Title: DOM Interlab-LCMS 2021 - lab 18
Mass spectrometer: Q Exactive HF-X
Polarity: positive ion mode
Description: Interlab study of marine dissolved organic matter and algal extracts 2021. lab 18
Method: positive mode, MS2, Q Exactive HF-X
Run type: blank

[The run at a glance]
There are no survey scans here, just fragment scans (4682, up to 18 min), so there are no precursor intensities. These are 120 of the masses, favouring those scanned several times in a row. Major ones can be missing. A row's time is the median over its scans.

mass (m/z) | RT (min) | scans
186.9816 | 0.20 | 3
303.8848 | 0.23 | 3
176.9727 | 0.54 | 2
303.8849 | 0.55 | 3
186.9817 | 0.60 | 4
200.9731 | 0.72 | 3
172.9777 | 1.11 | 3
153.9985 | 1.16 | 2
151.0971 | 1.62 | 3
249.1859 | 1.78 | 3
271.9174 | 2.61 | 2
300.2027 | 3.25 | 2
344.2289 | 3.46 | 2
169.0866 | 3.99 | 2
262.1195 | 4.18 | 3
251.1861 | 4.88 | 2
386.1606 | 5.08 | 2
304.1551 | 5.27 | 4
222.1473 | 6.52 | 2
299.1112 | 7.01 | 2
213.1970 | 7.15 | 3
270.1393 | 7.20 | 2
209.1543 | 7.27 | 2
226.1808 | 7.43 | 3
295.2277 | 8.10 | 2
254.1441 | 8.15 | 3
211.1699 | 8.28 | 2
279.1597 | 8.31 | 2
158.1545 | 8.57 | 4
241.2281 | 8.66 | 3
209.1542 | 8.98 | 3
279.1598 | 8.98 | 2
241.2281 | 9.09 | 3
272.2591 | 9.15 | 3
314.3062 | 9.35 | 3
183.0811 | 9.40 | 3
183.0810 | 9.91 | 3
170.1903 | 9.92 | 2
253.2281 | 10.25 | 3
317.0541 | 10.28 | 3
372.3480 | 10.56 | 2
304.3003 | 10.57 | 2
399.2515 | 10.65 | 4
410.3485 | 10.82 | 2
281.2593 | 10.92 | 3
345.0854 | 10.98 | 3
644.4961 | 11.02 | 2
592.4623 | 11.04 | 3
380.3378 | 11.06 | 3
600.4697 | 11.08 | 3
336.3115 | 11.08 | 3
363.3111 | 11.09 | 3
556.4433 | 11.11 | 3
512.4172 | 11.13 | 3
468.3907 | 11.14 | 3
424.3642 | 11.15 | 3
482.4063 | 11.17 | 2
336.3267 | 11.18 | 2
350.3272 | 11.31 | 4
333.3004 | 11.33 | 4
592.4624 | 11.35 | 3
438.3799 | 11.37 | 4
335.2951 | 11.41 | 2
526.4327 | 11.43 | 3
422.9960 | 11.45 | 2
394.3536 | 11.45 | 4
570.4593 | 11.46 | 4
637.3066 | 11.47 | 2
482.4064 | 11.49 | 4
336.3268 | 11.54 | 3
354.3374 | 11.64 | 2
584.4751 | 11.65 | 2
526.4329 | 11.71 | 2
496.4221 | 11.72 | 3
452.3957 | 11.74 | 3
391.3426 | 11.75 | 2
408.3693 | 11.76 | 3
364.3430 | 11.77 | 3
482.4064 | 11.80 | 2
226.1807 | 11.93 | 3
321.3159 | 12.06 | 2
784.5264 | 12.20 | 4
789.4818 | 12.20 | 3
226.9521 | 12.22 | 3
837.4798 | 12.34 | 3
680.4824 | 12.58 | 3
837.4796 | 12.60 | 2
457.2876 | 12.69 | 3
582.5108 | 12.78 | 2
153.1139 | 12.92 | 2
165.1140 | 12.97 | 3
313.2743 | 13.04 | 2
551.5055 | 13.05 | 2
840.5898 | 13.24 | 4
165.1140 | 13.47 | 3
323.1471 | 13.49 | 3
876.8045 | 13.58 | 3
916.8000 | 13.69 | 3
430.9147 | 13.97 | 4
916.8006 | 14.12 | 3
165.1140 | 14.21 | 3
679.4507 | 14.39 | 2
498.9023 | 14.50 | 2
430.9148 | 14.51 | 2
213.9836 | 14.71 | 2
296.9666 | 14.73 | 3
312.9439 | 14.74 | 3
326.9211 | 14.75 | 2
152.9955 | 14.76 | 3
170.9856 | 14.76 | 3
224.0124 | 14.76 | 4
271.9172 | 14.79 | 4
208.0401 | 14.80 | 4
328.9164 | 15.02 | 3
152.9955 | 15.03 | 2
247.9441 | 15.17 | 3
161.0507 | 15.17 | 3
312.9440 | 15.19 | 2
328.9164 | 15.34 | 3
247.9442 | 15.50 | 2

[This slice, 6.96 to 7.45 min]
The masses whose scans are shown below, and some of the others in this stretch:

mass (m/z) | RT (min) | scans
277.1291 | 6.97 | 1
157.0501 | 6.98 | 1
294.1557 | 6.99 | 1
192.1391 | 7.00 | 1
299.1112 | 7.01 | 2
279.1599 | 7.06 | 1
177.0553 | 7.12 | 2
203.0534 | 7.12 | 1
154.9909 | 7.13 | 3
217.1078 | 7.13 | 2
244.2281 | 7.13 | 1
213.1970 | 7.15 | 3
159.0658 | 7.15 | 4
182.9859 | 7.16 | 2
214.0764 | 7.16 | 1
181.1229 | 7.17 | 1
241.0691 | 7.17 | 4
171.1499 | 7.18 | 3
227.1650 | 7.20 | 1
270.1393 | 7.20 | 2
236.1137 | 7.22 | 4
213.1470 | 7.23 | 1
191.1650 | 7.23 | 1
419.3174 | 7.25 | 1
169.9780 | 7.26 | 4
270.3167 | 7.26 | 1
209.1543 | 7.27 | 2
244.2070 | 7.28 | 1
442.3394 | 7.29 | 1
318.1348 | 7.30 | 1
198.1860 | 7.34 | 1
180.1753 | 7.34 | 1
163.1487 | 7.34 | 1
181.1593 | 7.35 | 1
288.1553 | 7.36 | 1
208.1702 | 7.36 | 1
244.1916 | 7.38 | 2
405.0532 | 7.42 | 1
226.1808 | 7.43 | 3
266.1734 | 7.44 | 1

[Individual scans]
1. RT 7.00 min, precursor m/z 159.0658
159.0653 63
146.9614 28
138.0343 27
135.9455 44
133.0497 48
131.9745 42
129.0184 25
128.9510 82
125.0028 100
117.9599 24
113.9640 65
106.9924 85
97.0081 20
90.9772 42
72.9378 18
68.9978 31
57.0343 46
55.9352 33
Composition C7H11O4+; not identified further. May be an in-source fragment. Some main peaks are unassigned, so the spectrum may be mixed.

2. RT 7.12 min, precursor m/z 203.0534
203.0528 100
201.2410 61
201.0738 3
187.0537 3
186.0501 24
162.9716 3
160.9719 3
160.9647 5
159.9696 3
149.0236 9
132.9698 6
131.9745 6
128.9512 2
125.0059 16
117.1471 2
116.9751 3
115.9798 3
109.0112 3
Neutral losses: C6H6 to 125.0059. Best ion formula, uncertain: C12H11OS+.

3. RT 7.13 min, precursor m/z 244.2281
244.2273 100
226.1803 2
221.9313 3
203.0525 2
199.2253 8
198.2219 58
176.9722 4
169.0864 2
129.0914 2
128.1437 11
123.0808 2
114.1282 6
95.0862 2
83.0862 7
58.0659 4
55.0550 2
Peaks explained: 198.2219 C13H28N+, 128.1437 C8H18N+. C14H30NO2+; most likely C14H29NO2 as [M+H]+. No structure assigned. Class: Carboxylic acids and derivatives.

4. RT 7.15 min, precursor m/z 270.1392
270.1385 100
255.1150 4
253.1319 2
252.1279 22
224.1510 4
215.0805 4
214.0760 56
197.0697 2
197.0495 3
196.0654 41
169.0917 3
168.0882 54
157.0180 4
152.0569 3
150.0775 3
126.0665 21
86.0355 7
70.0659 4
C11H20N5OS+; most likely C11H19N5OS as [M+H]+. No structure assigned. Class: Triazines.
Chance of each structure for C11H19N5OS [M+H]+: CS(=O)c1nc(NC2CC2)nc(NC(C)(C)C)n1 (0.49); not listed (0.51)

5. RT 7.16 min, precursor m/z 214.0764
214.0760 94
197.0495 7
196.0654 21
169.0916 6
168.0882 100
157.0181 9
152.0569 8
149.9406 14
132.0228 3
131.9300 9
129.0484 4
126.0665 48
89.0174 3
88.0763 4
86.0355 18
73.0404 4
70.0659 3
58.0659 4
Assigned product ions: 197.0495 C7H9N4OS+, 196.0654 C7H10N5S+, 168.0882 C6H10N5O+, 157.0181 C4H5N4OS+, 152.0569 C5H6N5O+, 126.0665 C5H8N3O+. Best ion formula, uncertain: C7H12N5OS+.

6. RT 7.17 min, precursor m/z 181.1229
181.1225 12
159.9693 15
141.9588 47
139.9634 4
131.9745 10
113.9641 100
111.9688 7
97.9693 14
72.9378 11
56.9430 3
Likely inorganic or metal-containing ion.

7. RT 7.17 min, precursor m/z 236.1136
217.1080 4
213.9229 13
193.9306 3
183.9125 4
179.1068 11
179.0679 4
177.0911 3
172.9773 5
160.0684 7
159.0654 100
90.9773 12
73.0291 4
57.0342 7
Fragment formulas: 159.0654 C7H11O4+, 57.0342 C3H5O+. [M+NH4]+ of C9H14O6; a weak lead is triacetin, CC(=O)OCC(COC(C)=O)OC(C)=O or something close to it.
Chance of each structure for C9H14O6 [M+NH4]+: triacetin, CC(=O)OCC(COC(C)=O)OC(C)=O (0.45); not listed (0.55)

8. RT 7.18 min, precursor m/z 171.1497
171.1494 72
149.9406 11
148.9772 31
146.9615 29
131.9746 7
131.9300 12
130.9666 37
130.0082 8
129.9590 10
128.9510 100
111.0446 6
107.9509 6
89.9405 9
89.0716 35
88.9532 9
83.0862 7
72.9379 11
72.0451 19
Best ion formula, uncertain: C9H19N2O+. This spectrum alone may not be enough to confirm it. Some main peaks are unassigned, so the spectrum may be mixed.

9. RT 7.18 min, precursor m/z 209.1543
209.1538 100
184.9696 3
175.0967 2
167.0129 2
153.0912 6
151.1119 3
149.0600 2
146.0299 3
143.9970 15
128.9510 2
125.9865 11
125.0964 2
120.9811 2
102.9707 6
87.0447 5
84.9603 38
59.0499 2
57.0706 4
Neutral losses: C4H8 to 153.0912. Assigned product ions: 153.0912 C9H13O2+, 87.0447 C4H7O2+, 57.0706 C4H9+. C13H21O2+; most likely C13H20O2 as [M+H]+. No structure assigned.

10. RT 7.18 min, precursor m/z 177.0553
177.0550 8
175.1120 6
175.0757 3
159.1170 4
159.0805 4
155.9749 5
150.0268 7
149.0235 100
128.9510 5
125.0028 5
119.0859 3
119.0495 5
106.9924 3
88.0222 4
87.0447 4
Assigned product ions: 149.0235 C8H5O3+, 119.0495 C8H7O+. Composition C10H9O3+; not identified further. May be an in-source fragment.

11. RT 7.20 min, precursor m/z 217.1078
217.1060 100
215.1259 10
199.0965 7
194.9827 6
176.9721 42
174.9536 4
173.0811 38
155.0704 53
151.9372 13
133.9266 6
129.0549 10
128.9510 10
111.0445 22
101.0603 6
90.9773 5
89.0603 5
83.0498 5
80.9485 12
Neutral losses: H2O to 199.0965. By mass alone: 129.0549 C6H9O3+, 111.0445 C6H7O2+, 101.0603 C5H9O2+, 89.0603 C4H9O2+, 83.0498 C5H7O+.

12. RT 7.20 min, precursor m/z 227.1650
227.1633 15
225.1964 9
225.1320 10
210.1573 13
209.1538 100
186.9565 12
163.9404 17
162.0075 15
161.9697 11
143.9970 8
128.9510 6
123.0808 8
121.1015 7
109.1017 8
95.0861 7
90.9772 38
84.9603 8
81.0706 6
Neutral losses: H2O to 209.1538. Assigned ions: 209.1538 C13H21O2+, 109.1017 C8H13+. C13H23O3+; most likely C13H22O3 as [M+H]+. No structure assigned.

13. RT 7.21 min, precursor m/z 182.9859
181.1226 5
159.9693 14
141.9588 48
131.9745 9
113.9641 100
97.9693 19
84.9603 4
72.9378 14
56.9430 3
Likely inorganic or metal-containing ion.

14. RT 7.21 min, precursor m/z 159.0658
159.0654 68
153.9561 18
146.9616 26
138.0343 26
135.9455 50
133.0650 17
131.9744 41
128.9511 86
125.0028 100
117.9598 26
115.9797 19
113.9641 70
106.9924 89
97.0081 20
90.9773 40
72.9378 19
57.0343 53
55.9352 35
Composition C7H11O4+; not identified further. May be an in-source fragment. Some main peaks are unassigned, so the spectrum may be mixed.

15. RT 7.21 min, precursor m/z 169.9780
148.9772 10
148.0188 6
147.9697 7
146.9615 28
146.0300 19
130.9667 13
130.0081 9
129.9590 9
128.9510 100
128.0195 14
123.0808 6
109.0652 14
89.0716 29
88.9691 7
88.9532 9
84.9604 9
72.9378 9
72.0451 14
Likely iron adduct ion: FeC4H6N2O2+.

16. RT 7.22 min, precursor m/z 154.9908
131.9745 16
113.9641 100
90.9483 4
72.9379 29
Likely inorganic or metal-containing ion.

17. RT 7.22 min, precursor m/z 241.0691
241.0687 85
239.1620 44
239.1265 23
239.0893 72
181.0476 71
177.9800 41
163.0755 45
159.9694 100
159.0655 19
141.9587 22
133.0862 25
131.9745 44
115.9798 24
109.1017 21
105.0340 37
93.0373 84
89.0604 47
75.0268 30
Neutral losses: C2H4O2 to 181.0476. Assigned product ions: 181.0476 C7H10NaO4+, 89.0604 C4H9O2+. Composition C9H14NaO6+; not identified further.

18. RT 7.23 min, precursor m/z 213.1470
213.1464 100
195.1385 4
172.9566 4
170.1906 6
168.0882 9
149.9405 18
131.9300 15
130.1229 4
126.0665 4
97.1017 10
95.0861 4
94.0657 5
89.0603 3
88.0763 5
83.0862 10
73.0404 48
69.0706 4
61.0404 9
Composition C10H22NaO3+; not identified further. Another ion of the same compound would help confirm this.

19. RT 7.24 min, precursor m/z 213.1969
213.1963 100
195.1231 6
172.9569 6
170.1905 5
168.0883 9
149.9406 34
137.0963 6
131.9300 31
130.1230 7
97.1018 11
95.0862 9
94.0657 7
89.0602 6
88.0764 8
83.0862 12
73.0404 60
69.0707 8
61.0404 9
Assigned ions: 97.1018 C7H13+, 83.0862 C6H11+, 73.0404 C2H5N2O+. C12H25N2O+; most likely C12H24N2O as [M+H]+. No structure assigned.
Chance of each structure for C12H24N2O [M+H]+: CCCCCCCCC=CCNC(N)=O (in silico) (0.11); not listed (0.89)

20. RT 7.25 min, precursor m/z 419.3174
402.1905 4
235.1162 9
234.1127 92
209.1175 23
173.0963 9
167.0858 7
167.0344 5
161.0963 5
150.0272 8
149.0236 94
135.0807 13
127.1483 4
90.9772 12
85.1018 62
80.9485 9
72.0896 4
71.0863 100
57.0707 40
C26H43O4+; most likely C26H42O4 as [M+H]+. No structure assigned. Class: Benzene and substituted derivatives.

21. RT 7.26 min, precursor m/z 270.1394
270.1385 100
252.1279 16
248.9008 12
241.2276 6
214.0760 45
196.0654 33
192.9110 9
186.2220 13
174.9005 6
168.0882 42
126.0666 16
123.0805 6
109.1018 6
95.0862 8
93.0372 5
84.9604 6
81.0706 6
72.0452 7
Neutral losses: H2O to 252.1279, C4H8 to 214.0760. Assigned product ions: 252.1279 C11H18N5S+, 214.0760 C7H12N5OS+, 196.0654 C7H10N5S+, 168.0882 C6H10N5O+. C11H20N5OS+; most likely C11H19N5OS as [M+H]+. No structure assigned.
Chance of each structure for C11H19N5OS [M+H]+: CS(=O)c1nc(NC2CC2)nc(NC(C)(C)C)n1 (0.42); CSc1nc(NCCC=O)nc(NC(C)(C)C)n1 (0.07); not listed (0.51)

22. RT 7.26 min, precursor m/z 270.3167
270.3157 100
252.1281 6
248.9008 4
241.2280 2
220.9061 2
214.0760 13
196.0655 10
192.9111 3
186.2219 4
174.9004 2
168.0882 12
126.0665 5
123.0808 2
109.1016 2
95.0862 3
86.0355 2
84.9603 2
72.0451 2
Not annotated.

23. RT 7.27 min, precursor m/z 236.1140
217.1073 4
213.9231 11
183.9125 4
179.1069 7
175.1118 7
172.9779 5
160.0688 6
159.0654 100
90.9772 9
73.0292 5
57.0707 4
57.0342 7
Fragment formulas: 159.0654 C7H11O4+, 73.0292 C3H5O2+, 57.0342 C3H5O+. [M+NH4]+ of C9H14O6; a weak lead is triacetin, CC(=O)OCC(COC(C)=O)OC(C)=O or something close to it.
Chance of each structure for C9H14O6 [M+NH4]+: triacetin, CC(=O)OCC(COC(C)=O)OC(C)=O (0.45); not listed (0.55)

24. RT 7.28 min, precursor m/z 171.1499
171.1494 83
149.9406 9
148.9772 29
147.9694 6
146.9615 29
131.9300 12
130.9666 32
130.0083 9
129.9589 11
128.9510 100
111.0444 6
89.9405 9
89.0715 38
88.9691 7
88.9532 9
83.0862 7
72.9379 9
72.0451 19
Best ion formula, uncertain: C9H19N2O+. This spectrum alone may not be enough to confirm it. Some main peaks are unassigned, so the spectrum may be mixed.

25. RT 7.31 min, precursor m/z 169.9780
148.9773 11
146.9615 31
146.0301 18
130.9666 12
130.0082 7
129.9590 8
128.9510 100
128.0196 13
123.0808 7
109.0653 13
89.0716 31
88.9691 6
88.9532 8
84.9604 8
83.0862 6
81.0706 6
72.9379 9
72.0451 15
Likely iron adduct ion: FeC4H6N2O2+.

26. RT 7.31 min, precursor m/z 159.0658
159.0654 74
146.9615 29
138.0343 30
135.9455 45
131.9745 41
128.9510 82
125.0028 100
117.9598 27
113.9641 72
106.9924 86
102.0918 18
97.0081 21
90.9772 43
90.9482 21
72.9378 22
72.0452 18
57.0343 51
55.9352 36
Composition C7H11O4+; not identified further. May be an in-source fragment. Some main peaks are unassigned, so the spectrum may be mixed.

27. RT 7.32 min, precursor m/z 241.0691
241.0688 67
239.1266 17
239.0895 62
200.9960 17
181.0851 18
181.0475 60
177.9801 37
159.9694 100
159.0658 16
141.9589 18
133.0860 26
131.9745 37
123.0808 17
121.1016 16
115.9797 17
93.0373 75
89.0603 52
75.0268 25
Neutral losses: C2H4O2 to 181.0475. Peaks explained: 181.0475 C7H10NaO4+, 133.0860 C6H13O3+, 123.0808 C8H11O+, 89.0603 C4H9O2+. Composition C9H14NaO6+; not identified further.

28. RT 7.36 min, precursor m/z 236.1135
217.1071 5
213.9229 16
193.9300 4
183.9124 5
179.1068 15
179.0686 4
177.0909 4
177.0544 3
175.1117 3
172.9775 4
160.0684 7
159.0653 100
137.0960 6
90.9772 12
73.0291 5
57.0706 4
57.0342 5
Peaks explained: 159.0653 C7H11O4+, 57.0342 C3H5O+. [M+NH4]+ of C9H14O6; a weak lead is triacetin, CC(=O)OCC(COC(C)=O)OC(C)=O or something close to it.
Chance of each structure for C9H14O6 [M+NH4]+: triacetin, CC(=O)OCC(COC(C)=O)OC(C)=O (0.45); not listed (0.55)

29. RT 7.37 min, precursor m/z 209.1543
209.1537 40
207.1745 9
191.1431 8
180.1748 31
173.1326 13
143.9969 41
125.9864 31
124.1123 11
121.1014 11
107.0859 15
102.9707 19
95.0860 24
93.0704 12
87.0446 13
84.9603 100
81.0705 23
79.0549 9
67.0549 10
Elutes with scan 12, and the two masses fit one molecule, C13H22O3, as [M+H]+ there and [M+H-H2O]+ here. The ion is then C13H21O2+.

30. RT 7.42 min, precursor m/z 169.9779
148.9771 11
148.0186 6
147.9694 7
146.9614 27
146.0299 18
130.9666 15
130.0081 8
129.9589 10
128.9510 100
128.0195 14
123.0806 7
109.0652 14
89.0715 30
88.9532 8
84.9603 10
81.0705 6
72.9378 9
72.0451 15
Likely iron adduct ion: FeC4H6N2O2+.

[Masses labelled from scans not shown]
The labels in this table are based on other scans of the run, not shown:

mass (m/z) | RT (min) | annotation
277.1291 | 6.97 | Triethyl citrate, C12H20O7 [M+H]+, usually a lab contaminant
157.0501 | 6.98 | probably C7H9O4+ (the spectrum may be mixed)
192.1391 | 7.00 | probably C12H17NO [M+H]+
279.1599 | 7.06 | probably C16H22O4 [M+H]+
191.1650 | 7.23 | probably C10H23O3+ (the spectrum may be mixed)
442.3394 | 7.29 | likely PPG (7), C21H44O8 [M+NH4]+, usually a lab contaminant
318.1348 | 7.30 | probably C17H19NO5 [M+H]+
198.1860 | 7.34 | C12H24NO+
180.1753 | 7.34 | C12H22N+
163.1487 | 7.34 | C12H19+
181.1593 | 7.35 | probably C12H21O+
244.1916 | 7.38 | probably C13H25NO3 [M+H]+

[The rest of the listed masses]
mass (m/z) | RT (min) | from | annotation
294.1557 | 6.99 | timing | probably [M+NH4]+ of the molecule that gives 277.1291 (Triethyl citrate), usually a lab contaminant
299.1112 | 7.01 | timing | probably [M+Na]+ of the molecule that gives 277.1291 (Triethyl citrate), usually a lab contaminant
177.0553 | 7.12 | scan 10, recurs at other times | C10H9O3+ (perhaps background, or a peak's tail)
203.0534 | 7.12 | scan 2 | tentatively C12H11OS+
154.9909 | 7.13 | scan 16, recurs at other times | probably an inorganic or metal-containing ion (perhaps background, or a peak's tail)
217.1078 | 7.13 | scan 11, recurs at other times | unknown (perhaps background, or a peak's tail)
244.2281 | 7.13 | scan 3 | probably C14H29NO2 [M+H]+
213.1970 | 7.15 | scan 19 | probably C12H24N2O [M+H]+
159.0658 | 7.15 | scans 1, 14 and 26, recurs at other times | probably C7H11O4+ (the spectrum may be mixed) (perhaps background, or a peak's tail)
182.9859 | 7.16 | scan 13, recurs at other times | probably an inorganic or metal-containing ion (perhaps background, or a peak's tail)
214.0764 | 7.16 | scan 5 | tentatively C7H12N5OS+
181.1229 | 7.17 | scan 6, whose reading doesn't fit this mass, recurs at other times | unknown (perhaps background, or a peak's tail)
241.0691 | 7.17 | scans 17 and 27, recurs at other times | probably C9H14NaO6+ (perhaps background, or a peak's tail)
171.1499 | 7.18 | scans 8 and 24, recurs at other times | tentatively C9H19N2O+ (the spectrum may be mixed) (perhaps background, or a peak's tail)
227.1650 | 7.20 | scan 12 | probably C13H22O3 [M+H]+
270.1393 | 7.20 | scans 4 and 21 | probably C11H19N5OS [M+H]+
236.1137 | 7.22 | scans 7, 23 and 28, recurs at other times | tentatively triacetin or an isomer, C9H14O6 [M+NH4]+ (perhaps background, or a peak's tail)
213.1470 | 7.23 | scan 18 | probably C10H22NaO3+
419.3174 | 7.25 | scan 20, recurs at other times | probably C26H42O4 [M+H]+ (perhaps background, or a peak's tail)
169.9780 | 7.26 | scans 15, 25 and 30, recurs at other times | probably an iron adduct ion (perhaps background, or a peak's tail)
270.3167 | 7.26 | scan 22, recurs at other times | unknown (perhaps background, or a peak's tail)
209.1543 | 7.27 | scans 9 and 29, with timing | probably [M+H-H2O]+ of the molecule that gives 227.1650 (C13H22O3)
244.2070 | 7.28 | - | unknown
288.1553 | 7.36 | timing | probably [M+2Na-H]+ of the molecule that gives 244.1916 (C13H25NO3)
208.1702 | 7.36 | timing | probably [M+H-2H2O]+ of the molecule that gives 244.1916 (C13H25NO3)
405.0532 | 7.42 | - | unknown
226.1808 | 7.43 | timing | probably [M+H-H2O]+ of the molecule that gives 244.1916 (C13H25NO3)
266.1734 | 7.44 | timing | probably [M+Na]+ of the molecule that gives 244.1916 (C13H25NO3)

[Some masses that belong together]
- At 6.97 min, 3 masses probably come from one molecule, Triethyl citrate (C12H20O7), usually a lab contaminant: 277.1291 [M+H]+, 299.1112 [M+Na]+ and 294.1557 [M+NH4]+.
- At 7.20 min, 2 masses probably come from one molecule, C13H22O3: 227.1650 [M+H]+ and 209.1543 [M+H-H2O]+.
- At 7.38 min, 5 masses probably come from one molecule, C13H25NO3: 244.1916 [M+H]+, 266.1734 [M+Na]+, 226.1808 [M+H-H2O]+, 208.1702 [M+H-2H2O]+ and 288.1553 [M+2Na-H]+.